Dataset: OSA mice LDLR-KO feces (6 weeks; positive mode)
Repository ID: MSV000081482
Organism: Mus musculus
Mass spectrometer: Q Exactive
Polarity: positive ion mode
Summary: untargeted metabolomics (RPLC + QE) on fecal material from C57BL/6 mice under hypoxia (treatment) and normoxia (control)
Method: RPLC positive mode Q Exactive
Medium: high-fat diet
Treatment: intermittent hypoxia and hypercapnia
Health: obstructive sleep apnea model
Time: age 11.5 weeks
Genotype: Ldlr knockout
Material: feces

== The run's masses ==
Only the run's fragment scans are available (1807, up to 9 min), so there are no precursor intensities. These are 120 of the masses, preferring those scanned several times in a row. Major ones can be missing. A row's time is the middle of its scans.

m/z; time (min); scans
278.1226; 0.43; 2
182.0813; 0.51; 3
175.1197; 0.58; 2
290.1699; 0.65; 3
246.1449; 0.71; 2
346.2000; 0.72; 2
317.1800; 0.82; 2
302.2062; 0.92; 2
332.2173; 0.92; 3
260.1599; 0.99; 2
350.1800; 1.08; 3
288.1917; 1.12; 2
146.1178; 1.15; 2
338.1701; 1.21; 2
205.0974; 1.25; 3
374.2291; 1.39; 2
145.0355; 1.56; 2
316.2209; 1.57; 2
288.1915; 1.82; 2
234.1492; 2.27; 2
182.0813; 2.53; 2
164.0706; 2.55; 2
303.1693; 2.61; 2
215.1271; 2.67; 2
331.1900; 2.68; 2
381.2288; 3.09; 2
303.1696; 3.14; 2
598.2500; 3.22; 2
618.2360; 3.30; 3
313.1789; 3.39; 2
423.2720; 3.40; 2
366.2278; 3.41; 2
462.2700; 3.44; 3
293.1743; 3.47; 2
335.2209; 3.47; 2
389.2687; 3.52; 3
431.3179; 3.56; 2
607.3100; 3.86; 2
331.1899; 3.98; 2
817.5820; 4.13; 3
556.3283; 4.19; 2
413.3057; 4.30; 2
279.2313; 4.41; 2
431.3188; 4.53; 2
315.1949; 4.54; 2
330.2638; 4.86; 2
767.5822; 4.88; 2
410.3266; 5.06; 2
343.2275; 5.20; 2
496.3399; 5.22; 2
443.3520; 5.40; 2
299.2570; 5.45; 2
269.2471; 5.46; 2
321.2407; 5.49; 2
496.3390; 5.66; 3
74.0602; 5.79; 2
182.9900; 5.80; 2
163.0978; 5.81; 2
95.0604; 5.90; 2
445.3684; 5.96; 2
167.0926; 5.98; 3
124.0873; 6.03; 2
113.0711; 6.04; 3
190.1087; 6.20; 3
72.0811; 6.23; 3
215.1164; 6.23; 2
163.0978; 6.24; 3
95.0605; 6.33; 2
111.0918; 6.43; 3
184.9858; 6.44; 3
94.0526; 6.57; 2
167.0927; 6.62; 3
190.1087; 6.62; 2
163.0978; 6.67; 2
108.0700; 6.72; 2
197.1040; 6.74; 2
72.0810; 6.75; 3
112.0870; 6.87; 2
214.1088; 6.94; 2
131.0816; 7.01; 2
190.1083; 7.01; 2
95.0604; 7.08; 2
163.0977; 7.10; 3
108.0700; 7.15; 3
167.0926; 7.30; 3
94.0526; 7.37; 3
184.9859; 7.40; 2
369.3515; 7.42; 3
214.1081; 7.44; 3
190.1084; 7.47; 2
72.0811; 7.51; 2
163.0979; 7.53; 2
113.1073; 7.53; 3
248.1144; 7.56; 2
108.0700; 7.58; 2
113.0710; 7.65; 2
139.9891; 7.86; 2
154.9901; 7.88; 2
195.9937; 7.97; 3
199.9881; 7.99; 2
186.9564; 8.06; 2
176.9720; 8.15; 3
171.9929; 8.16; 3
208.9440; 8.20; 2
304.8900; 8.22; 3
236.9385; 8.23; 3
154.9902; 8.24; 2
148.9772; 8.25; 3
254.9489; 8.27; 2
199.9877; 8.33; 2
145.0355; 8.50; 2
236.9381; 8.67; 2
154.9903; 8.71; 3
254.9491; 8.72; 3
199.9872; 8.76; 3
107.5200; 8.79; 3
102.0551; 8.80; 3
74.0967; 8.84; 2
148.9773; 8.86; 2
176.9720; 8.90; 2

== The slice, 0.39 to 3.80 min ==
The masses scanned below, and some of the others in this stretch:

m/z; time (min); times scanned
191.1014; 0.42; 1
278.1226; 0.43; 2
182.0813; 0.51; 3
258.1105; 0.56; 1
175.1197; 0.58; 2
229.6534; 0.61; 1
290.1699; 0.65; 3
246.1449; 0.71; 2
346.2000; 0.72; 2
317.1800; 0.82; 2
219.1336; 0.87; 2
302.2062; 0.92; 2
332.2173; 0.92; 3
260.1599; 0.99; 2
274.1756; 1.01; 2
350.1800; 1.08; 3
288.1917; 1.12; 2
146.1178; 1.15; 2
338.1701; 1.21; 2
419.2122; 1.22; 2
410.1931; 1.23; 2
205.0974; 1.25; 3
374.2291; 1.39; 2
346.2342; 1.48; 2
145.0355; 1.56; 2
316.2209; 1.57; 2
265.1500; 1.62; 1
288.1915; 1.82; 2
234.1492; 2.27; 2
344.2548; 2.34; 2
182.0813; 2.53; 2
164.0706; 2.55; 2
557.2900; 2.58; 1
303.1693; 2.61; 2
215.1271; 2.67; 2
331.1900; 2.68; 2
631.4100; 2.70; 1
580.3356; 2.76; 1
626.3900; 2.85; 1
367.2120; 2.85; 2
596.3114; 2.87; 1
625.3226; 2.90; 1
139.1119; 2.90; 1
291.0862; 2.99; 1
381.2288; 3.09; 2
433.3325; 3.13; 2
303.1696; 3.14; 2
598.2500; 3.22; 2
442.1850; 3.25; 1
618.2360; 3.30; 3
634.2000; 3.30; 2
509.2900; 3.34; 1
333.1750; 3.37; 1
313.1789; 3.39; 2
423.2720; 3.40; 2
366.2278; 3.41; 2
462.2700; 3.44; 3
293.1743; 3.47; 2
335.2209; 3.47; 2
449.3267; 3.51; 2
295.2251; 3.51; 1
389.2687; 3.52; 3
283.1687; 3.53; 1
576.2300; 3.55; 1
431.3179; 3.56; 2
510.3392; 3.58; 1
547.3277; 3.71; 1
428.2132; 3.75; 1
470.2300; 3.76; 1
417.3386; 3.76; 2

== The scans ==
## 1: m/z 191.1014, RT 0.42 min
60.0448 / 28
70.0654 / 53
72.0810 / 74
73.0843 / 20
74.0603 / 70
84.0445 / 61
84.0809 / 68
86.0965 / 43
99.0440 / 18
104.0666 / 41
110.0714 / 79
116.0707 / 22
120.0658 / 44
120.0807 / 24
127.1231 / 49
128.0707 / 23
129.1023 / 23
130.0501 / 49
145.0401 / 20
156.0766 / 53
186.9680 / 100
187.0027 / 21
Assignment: C7H15N2O4+; most likely C7H14N2O4 as [M+H]+. No structure assigned.
Peak assignments:
  130.0501 C5H8NO3+
  129.1023 C6H13N2O+
  128.0707 C6H10NO2+
  120.0658 C4H10NO3+
  116.0707 C5H10NO2+
  99.0440 C5H7O2+
  86.0965 C5H12N+
  84.0809 C5H10N+
  84.0445 C4H6NO+
  74.0603 C3H8NO+
  72.0810 C4H10N+
  70.0654 C4H8N+
  60.0448 C2H6NO+
Ranked candidates for C7H14N2O4 [M+H]+:
  alanyl-threonine, CC(N)C(=O)NC(C(=O)O)C(C)O: 0.34
  something else: 0.66

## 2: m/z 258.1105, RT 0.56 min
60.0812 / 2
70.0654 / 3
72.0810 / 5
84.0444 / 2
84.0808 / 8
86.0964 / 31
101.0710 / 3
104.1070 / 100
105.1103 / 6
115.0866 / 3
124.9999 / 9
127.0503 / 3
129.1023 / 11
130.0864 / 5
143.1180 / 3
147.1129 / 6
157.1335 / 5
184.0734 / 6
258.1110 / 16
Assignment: Fragments with one fitting formula: 104.1070 C5H14NO+, 86.0964 C5H12N+, 84.0808 C5H10N+, 72.0810 C4H10N+. Commonly read as 104.1070 (choline), though other structures fit. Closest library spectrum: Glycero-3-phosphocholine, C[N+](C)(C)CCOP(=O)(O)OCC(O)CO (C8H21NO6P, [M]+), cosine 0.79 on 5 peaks; too weak to name it.

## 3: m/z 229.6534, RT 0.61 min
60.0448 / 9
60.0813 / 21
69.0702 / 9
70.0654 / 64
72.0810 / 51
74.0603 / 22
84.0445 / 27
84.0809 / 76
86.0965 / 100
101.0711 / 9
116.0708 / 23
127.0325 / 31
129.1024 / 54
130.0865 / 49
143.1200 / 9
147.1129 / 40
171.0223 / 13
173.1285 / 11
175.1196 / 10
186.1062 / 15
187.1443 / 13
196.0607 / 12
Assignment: Not annotated.

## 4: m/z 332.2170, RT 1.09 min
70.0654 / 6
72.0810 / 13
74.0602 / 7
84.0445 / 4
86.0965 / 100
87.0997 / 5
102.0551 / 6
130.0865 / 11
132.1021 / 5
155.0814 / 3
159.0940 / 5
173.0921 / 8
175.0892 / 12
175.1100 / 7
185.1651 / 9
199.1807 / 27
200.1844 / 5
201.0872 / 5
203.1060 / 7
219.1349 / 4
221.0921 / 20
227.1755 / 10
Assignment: Tentatively Leu-Ser-Ile, CCC(C)C(NC(=O)C(CO)NC(=O)C(N)CC(C)C)C(=O)O or a related isomer (C15H29N3O5, [M+H]+).
Peak assignments:
  227.1755 C12H23N2O2+
  219.1349 C9H19N2O4+
  203.1060 C13H15O2+
  201.0872 C8H13N2O4+
  199.1807 C11H23N2O+
  185.1651 C10H21N2O+
  173.0921 C7H13N2O3+
  132.1021 C6H14NO2+
  130.0865 C6H12NO2+
  102.0551 C4H8NO2+
  86.0965 C5H12N+
  74.0602 C3H8NO+
  72.0810 C4H10N+
  70.0654 C4H8N+

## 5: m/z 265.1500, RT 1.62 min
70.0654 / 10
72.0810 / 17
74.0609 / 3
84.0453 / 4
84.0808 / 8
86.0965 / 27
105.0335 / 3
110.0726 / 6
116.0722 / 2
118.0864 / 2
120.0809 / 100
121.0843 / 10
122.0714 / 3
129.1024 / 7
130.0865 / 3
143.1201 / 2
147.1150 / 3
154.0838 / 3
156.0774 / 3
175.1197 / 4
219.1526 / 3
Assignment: Fragments with one fitting formula: 120.0809 C8H10N+, 86.0965 C5H12N+, 84.0808 C5H10N+, 72.0810 C4H10N+, 70.0654 C4H8N+. Commonly read as 120.0809 (phenylalanine immonium), 86.0965 (leucine or isoleucine immonium), though other structures fit. Ranked ion formulas (unconfirmed): C9H21N4O5+, score 0.10.

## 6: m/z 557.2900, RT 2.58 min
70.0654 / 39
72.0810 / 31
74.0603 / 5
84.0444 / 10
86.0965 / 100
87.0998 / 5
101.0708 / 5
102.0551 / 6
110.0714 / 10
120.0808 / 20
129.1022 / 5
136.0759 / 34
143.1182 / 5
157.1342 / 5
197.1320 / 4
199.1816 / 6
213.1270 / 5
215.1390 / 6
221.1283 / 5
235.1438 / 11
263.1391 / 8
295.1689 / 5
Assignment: Fragments with one fitting formula: 157.1342 C8H17N2O+, 120.0808 C8H10N+, 102.0551 C4H8NO2+, 101.0708 C4H9N2O+, 86.0965 C5H12N+, 84.0444 C4H6NO+, 74.0603 C3H8NO+, 72.0810 C4H10N+, 70.0654 C4H8N+. Commonly read as 120.0808 (phenylalanine immonium), 86.0965 (leucine or isoleucine immonium), 70.0654 (proline immonium), though other structures fit.

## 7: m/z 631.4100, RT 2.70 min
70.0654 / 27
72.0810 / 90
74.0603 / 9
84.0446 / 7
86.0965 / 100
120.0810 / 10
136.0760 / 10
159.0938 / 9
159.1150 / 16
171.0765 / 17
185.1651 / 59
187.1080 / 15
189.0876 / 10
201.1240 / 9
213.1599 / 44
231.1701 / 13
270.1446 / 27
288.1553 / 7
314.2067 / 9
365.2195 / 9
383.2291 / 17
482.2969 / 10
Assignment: Fragments with one fitting formula: 120.0810 C8H10N+, 86.0965 C5H12N+, 84.0446 C4H6NO+, 74.0603 C3H8NO+, 72.0810 C4H10N+, 70.0654 C4H8N+. Commonly read as 86.0965 (leucine or isoleucine immonium), 70.0654 (proline immonium), though other structures fit.

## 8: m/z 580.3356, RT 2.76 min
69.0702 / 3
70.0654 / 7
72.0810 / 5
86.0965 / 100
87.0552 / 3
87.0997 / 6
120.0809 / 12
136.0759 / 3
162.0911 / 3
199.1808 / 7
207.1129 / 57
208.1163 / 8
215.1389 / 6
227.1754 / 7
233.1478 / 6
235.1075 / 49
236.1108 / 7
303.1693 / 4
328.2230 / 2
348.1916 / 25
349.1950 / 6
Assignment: C28H46N5O8+; most likely C28H45N5O8 as [M+H]+. No structure assigned.
Peak assignments:
  348.1916 C18H26N3O4+
  235.1075 C12H15N2O3+
  227.1754 C12H23N2O2+
  215.1389 C10H19N2O3+
  207.1129 C11H15N2O2+
  199.1808 C11H23N2O+
  120.0809 C8H10N+
  86.0965 C5H12N+
  72.0810 C4H10N+
  70.0654 C4H8N+

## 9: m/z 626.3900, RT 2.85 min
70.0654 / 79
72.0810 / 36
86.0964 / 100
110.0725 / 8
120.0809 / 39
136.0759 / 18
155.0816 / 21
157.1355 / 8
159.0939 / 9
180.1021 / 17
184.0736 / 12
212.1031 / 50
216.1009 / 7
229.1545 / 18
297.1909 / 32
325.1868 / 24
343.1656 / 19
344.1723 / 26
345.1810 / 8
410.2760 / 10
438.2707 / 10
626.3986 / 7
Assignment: Tentatively CCC(C)C(NC(=O)CNC(=O)C(CC(C)C)NC(=O)C1CCCN1)C(=O)NC(C(=O)NCC(=O)NCC(=O)O)C(C)CC or a related isomer (C29H51N7O8, [M+H]+).
Peak assignments:
  438.2707 C21H36N5O5+
  345.1810 C19H25N2O4+
  229.1545 C11H21N2O3+
  212.1031 C9H14N3O3+
  180.1021 C10H14NO2+
  155.0816 C7H11N2O2+
  136.0759 C8H10NO+
  120.0809 C8H10N+
  86.0964 C5H12N+
  72.0810 C4H10N+
  70.0654 C4H8N+

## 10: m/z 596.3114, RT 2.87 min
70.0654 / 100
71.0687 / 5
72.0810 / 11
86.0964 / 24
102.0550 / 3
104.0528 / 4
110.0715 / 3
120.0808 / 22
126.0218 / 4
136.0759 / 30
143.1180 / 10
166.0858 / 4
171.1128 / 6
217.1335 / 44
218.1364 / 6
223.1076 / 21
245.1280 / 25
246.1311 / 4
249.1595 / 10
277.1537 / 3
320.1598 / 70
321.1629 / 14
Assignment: The ion is C31H42N5O7+.
Peak assignments:
  320.1598 C16H22N3O4+
  249.1595 C14H21N2O2+
  245.1280 C14H17N2O2+
  223.1076 C11H15N2O3+
  217.1335 C13H17N2O+
  171.1128 C8H15N2O2+
  143.1180 C7H15N2O+
  136.0759 C8H10NO+
  120.0808 C8H10N+
  86.0964 C5H12N+
  72.0810 C4H10N+
  70.0654 C4H8N+

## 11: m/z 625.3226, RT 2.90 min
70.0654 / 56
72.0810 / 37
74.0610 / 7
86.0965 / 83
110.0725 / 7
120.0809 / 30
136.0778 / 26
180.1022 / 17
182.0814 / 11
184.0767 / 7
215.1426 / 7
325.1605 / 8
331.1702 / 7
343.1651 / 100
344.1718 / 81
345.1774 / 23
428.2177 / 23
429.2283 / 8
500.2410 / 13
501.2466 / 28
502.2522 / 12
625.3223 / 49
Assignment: Fragments with one fitting formula: 120.0809 C8H10N+, 86.0965 C5H12N+, 74.0610 C3H8NO+, 72.0810 C4H10N+, 70.0654 C4H8N+. Commonly read as 120.0809 (phenylalanine immonium), 86.0965 (leucine or isoleucine immonium), 70.0654 (proline immonium), though other structures fit.

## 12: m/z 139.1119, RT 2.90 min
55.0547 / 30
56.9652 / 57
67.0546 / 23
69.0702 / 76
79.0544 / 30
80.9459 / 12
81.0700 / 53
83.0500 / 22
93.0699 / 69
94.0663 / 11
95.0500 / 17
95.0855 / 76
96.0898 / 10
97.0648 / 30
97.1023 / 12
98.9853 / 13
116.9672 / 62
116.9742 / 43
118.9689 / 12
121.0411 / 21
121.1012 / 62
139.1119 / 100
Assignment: C9H15O+; most likely C9H14O as [M+H]+. No structure assigned.
Peak assignments:
  139.1119 C9H15O+ (precursor)
  121.1012 C9H13+
  97.1023 C7H13+
  97.0648 C6H9O+
  95.0855 C7H11+
  95.0500 C6H7O+
  93.0699 C7H9+
  83.0500 C5H7O+
  81.0700 C6H9+
  79.0544 C6H7+
  69.0702 C5H9+
  67.0546 C5H7+
  55.0547 C4H7+
Ranked candidates for C9H14O [M+H]+:
  Trans,cis-2,6-Nonadienal, CCC=CCCC=CC=O: 0.06
  2-prop-2-enylcyclohexan-1-one, C=CCC1CCCCC1=O: 0.04
  something else: 0.90

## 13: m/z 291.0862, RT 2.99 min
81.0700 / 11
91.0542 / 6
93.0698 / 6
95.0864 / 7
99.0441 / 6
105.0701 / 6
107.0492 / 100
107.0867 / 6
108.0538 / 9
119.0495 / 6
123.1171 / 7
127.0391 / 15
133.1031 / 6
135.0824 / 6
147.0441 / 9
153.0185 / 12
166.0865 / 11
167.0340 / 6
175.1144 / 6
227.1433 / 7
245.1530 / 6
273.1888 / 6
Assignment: C15H15O6+; most likely C15H14O6 as [M+H]+. No structure assigned.
Peak assignments:
  167.0340 C8H7O4+
  153.0185 C7H5O4+
  147.0441 C9H7O2+
  127.0391 C6H7O3+
  119.0495 C8H7O+
  107.0867 C8H11+
  107.0492 C7H7O+
  105.0701 C8H9+
  99.0441 C5H7O2+
  95.0864 C7H11+
  93.0698 C7H9+
  91.0542 C7H7+
  81.0700 C6H9+
Ranked candidates for C15H14O6 [M+H]+:
  Nubigenol, O=C(c1c(O)cc(O)cc1O)C(O)Cc1ccc(O)cc1: 0.46
  something else: 0.54

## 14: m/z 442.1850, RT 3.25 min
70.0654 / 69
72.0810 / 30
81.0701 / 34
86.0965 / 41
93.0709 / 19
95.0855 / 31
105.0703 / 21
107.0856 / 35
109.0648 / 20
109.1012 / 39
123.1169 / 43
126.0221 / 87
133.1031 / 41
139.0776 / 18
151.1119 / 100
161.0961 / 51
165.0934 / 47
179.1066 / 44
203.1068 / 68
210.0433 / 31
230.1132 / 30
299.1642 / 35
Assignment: Fragments with one fitting formula: 123.1169 C9H15+, 109.1012 C8H13+, 107.0856 C8H11+, 105.0703 C8H9+, 95.0855 C7H11+, 93.0709 C7H9+, 86.0965 C5H12N+, 81.0701 C6H9+, 72.0810 C4H10N+, 70.0654 C4H8N+. Commonly read as 86.0965 (leucine or isoleucine immonium), 70.0654 (proline immonium), though other structures fit.

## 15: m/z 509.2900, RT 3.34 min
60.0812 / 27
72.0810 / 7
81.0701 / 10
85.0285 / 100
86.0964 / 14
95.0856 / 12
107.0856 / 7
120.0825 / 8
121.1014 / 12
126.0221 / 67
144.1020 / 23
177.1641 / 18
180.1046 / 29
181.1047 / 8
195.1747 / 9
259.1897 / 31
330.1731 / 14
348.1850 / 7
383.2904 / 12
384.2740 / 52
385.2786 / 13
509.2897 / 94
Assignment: C23H45N2O8S+; most likely C23H44N2O8S as [M+H]+. No structure assigned. Class: Fatty Acyls.
Peak assignments:
  509.2897 C23H45N2O8S+ (precursor)
  384.2740 C21H38NO5+
  383.2904 C21H39N2O4+
  348.1850 C16H30NO5S+
  330.1731 C16H28NO4S+
  259.1897 C14H27O4+
  195.1747 C13H23O+
  181.1047 C11H17S+
  180.1046 C7H18NO2S+
  177.1641 C13H21+
  144.1020 C7H14NO2+
  126.0221 C2H8NO3S+
  121.1014 C9H13+
  107.0856 C8H11+
  95.0856 C7H11+
  86.0964 C5H12N+
  85.0285 C4H5O2+
  81.0701 C6H9+
  72.0810 C4H10N+
  60.0812 C3H10N+
Ranked candidates for C23H44N2O8S [M+H]+:
  C[N+](C)(C)CC(CC(=O)[O-])OC(=O)CCCCCCCCCCCCC(=O)NCCS(=O)(=O)O (in silico): 0.22
  something else: 0.78

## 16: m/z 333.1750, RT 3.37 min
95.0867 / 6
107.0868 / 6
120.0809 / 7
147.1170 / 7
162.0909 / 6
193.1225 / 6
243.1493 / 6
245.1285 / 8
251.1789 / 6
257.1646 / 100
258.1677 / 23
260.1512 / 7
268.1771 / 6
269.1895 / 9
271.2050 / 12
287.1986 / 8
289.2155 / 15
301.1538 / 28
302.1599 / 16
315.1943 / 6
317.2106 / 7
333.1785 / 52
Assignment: Fragments with one fitting formula: 147.1170 C11H15+, 120.0809 C8H10N+, 95.0867 C7H11+.

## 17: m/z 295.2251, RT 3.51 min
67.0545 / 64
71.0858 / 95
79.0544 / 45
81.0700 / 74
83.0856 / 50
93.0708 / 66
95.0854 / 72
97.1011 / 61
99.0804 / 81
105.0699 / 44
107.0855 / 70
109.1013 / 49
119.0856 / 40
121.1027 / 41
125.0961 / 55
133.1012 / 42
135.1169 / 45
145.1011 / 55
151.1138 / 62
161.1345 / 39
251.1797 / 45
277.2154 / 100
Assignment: Tentative: FA 18:3;O (C18H30O3, [M+H]+). Only the carbons, unsaturation and extra oxygens of the chain are known.
Peak assignments:
  277.2154 C18H29O2+
  145.1011 C11H13+
  135.1169 C10H15+
  133.1012 C10H13+
  125.0961 C8H13O+
  119.0856 C9H11+
  109.1013 C8H13+
  107.0855 C8H11+
  105.0699 C8H9+
  99.0804 C6H11O+
  97.1011 C7H13+
  95.0854 C7H11+
  93.0708 C7H9+
  83.0856 C6H11+
  81.0700 C6H9+
  79.0544 C6H7+
  71.0858 C5H11+
  67.0545 C5H7+

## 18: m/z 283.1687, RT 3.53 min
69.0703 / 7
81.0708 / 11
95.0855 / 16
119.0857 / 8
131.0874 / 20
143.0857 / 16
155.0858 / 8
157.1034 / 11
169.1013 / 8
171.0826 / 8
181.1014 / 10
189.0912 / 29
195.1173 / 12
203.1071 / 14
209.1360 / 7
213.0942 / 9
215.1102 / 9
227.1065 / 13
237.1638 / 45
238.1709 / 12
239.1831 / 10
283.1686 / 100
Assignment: The ion is C19H23O2+.
Peak assignments:
  283.1686 C19H23O2+ (precursor)
  238.1709 C18H22+•
  237.1638 C18H21+
  227.1065 C15H15O2+
  203.1071 C13H15O2+
  195.1173 C15H15+
  189.0912 C12H13O2+
  181.1014 C14H13+
  169.1013 C13H13+
  155.0858 C12H11+
  143.0857 C11H11+
  119.0857 C9H11+
  95.0855 C7H11+
  81.0708 C6H9+
  69.0703 C5H9+

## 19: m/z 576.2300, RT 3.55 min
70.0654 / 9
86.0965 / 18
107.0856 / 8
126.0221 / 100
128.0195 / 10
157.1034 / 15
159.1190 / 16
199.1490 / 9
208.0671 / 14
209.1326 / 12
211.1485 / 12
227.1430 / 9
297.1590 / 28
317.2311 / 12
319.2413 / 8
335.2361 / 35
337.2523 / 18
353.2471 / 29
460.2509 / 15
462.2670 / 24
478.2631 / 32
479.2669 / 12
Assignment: The ion is C26H42NO9S2+. Class: Steroids and steroid derivatives.
Peak assignments:
  478.2631 C26H40NO5S+
  462.2670 C22H40NO9+
  460.2509 C22H38NO9+
  353.2471 C24H33O2+
  337.2523 C24H33O+
  335.2361 C24H31O+
  319.2413 C24H31+
  227.1430 C16H19O+
  211.1485 C16H19+
  209.1326 C16H17+
  199.1490 C15H19+
  159.1190 C9H19S+
  157.1034 C9H17S+
  128.0195 CH6NO6+
  126.0221 C2H8NO3S+
  107.0856 C8H11+
  86.0965 C5H12N+
  70.0654 C4H8N+

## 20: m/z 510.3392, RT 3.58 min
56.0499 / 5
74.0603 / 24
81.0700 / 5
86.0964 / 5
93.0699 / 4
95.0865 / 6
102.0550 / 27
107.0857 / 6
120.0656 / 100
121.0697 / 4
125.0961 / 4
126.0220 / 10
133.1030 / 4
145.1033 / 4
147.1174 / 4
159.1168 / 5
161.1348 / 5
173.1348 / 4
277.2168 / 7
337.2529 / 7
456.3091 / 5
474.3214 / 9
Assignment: C28H48NO7+; most likely C28H47NO7 as [M+H]+. No structure assigned. Class: Steroids and steroid derivatives.
Peak assignments:
  474.3214 C28H44NO5+
  456.3091 C28H42NO4+
  277.2168 C18H29O2+
  159.1168 C12H15+
  125.0961 C8H13O+
  120.0656 C4H10NO3+
  107.0857 C8H11+
  102.0550 C4H8NO2+
  95.0865 C7H11+
  86.0964 C5H12N+
  81.0700 C6H9+
  74.0603 C3H8NO+
  56.0499 C3H6N+
Ranked candidates for C28H47NO7 [M+H]+:
  Thr-bMCA, CC(O)C(NC(=O)CCC(C)C1CCC2C3C(O)C(O)C4CC(O)CCC4(C)C3CCC12C)C(=O)O (in silico): 0.08
  Thr-CA, CC(O)C(NC(=O)CCC(C)C1CCC2C3C(O)CC4CC(O)CCC4(C)C3CC(O)C12C)C(=O)O: 0.05
  something else: 0.87

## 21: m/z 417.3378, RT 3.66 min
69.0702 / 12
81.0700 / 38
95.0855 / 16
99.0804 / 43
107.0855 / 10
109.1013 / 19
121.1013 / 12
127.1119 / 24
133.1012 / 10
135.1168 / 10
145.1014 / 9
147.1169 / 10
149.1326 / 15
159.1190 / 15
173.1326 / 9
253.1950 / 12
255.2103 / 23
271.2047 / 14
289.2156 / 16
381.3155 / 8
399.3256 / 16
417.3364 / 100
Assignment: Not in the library, but it fragments like 24-oxocholesterol (LMST01010133) (CC(C)C(=O)CCC(C)C1CCC2C3CC=C4CC(O)CCC4(C)C3CCC12C) offset by +15.9949 = +O. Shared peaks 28, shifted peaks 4. Formula C27H44O3, [M+H]+. Treat the relationship as a lead only.
Peak assignments:
  417.3364 C27H45O3+ (precursor)
  399.3256 C27H43O2+
  381.3155 C27H41O+
  289.2156 C19H29O2+
  271.2047 C19H27O+
  255.2103 C19H27+
  173.1326 C13H17+
  149.1326 C11H17+
  147.1169 C11H15+
  145.1014 C11H13+
  135.1168 C10H15+
  133.1012 C10H13+
  127.1119 C8H15O+
  121.1013 C9H13+
  109.1013 C8H13+
  107.0855 C8H11+
  95.0855 C7H11+
  81.0700 C6H9+
  69.0702 C5H9+

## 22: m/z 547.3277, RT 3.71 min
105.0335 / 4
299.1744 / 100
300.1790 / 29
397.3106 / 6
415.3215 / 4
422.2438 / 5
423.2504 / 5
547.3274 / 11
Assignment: C32H43N4O4+; most likely C32H42N4O4 as [M+H]+. No structure assigned.
Peak assignments:
  547.3274 C32H43N4O4+ (precursor)
  423.2504 C27H35O4+
  422.2438 C25H32N3O3+
  299.1744 C18H23N2O2+
  105.0335 C7H5O+

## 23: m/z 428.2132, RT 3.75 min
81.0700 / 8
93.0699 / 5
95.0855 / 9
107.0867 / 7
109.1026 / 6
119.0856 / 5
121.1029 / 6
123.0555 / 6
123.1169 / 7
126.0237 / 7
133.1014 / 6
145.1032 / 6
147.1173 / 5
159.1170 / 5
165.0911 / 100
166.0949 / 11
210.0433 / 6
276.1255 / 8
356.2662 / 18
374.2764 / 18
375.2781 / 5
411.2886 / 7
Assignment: Fragments with one fitting formula: 159.1170 C12H15+, 133.1014 C10H13+, 123.1169 C9H15+, 107.0867 C8H11+, 95.0855 C7H11+, 93.0699 C7H9+, 81.0700 C6H9+.

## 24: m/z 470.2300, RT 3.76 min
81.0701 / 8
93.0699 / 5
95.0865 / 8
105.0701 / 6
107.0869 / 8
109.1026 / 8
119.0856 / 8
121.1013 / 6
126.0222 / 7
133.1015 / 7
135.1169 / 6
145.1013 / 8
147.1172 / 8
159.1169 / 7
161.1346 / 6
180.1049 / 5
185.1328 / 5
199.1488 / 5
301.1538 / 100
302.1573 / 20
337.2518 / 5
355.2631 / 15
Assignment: Fragments with one fitting formula: 159.1169 C12H15+, 147.1172 C11H15+, 145.1013 C11H13+, 135.1169 C10H15+, 133.1015 C10H13+, 121.1013 C9H13+, 119.0856 C9H11+, 105.0701 C8H9+, 95.0865 C7H11+, 93.0699 C7H9+, 81.0701 C6H9+.

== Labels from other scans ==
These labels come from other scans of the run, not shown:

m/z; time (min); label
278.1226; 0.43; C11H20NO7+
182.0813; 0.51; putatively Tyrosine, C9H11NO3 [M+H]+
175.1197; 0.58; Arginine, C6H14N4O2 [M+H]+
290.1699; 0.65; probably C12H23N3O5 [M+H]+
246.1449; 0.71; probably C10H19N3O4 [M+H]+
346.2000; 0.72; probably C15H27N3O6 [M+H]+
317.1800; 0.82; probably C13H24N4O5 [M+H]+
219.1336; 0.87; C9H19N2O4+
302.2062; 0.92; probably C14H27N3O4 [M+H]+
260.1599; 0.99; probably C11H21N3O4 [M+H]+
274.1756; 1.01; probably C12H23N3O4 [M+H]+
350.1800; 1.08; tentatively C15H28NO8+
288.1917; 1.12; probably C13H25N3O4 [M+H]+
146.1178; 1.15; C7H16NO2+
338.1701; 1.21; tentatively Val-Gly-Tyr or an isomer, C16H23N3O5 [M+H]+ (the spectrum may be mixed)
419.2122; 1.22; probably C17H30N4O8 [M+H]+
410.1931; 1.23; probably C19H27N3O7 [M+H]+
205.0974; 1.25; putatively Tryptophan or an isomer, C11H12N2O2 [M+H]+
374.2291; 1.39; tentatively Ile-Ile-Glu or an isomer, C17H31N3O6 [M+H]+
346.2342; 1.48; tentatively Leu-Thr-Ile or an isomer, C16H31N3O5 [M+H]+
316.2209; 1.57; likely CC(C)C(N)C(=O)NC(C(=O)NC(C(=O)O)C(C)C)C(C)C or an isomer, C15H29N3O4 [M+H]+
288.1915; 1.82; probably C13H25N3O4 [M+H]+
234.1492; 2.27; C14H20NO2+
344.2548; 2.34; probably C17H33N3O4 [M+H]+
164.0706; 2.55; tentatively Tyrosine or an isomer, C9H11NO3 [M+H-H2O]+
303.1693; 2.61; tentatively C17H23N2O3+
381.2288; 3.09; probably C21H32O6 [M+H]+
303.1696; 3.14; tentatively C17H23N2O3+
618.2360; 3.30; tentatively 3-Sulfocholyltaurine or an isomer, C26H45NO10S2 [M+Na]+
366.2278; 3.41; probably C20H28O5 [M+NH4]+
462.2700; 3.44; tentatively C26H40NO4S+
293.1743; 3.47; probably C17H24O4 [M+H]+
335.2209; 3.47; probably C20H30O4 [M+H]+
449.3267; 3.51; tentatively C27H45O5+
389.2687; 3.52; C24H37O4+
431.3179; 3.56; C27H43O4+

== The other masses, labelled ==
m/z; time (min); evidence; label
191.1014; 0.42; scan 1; probably C7H14N2O4 [M+H]+
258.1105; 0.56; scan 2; not assigned
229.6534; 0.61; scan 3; not assigned
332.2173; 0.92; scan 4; tentatively Leu-Ser-Ile or an isomer, C15H29N3O5 [M+H]+
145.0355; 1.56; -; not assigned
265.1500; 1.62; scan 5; not assigned
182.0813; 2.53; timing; probably [M+H]+ of the molecule that gives 164.0706 (tentatively Tyrosine or an isomer)
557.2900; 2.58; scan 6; not assigned
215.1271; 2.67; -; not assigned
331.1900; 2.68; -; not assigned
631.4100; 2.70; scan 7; not assigned
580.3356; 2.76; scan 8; probably C28H45N5O8 [M+H]+
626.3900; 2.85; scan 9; tentatively CCC(C)C(NC(=O)CNC(=O)C(CC(C)C)NC(=O)C1CCCN1)C(=O)NC(C(=O)NCC(=O)NCC(=O)O)C(C)CC or an isomer, C29H51N7O8 [M+H]+
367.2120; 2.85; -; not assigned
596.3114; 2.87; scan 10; C31H42N5O7+
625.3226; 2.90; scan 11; not assigned
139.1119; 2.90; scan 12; probably C9H14O [M+H]+
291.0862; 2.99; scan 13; probably C15H14O6 [M+H]+
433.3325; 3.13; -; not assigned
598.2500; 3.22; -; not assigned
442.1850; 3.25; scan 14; not assigned
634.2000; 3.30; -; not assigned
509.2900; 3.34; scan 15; probably C23H44N2O8S [M+H]+
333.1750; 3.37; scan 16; not assigned
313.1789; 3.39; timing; probably [M+H-2H2O]+ of the molecule that gives 366.2278 (C20H28O5)
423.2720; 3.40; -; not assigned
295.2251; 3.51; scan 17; tentatively FA 18:3;O or an isomer, C18H30O3 [M+H]+
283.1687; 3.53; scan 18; C19H23O2+
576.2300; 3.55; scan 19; C26H42NO9S2+
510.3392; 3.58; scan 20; probably C28H47NO7 [M+H]+
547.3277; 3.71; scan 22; probably C32H42N4O4 [M+H]+
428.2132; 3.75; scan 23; not assigned
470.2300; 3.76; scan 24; not assigned
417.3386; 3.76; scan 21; probably C27H44O3 [M+H]+

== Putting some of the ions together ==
- At 2.55 min, 2 masses probably come from one molecule, tentatively Tyrosine or an isomer (C9H11NO3): 164.0706 [M+H-H2O]+ and 182.0813 [M+H]+.
- At 3.41 min, 2 masses probably come from one molecule, C20H28O5: 366.2278 [M+NH4]+ and 313.1789 [M+H-2H2O]+.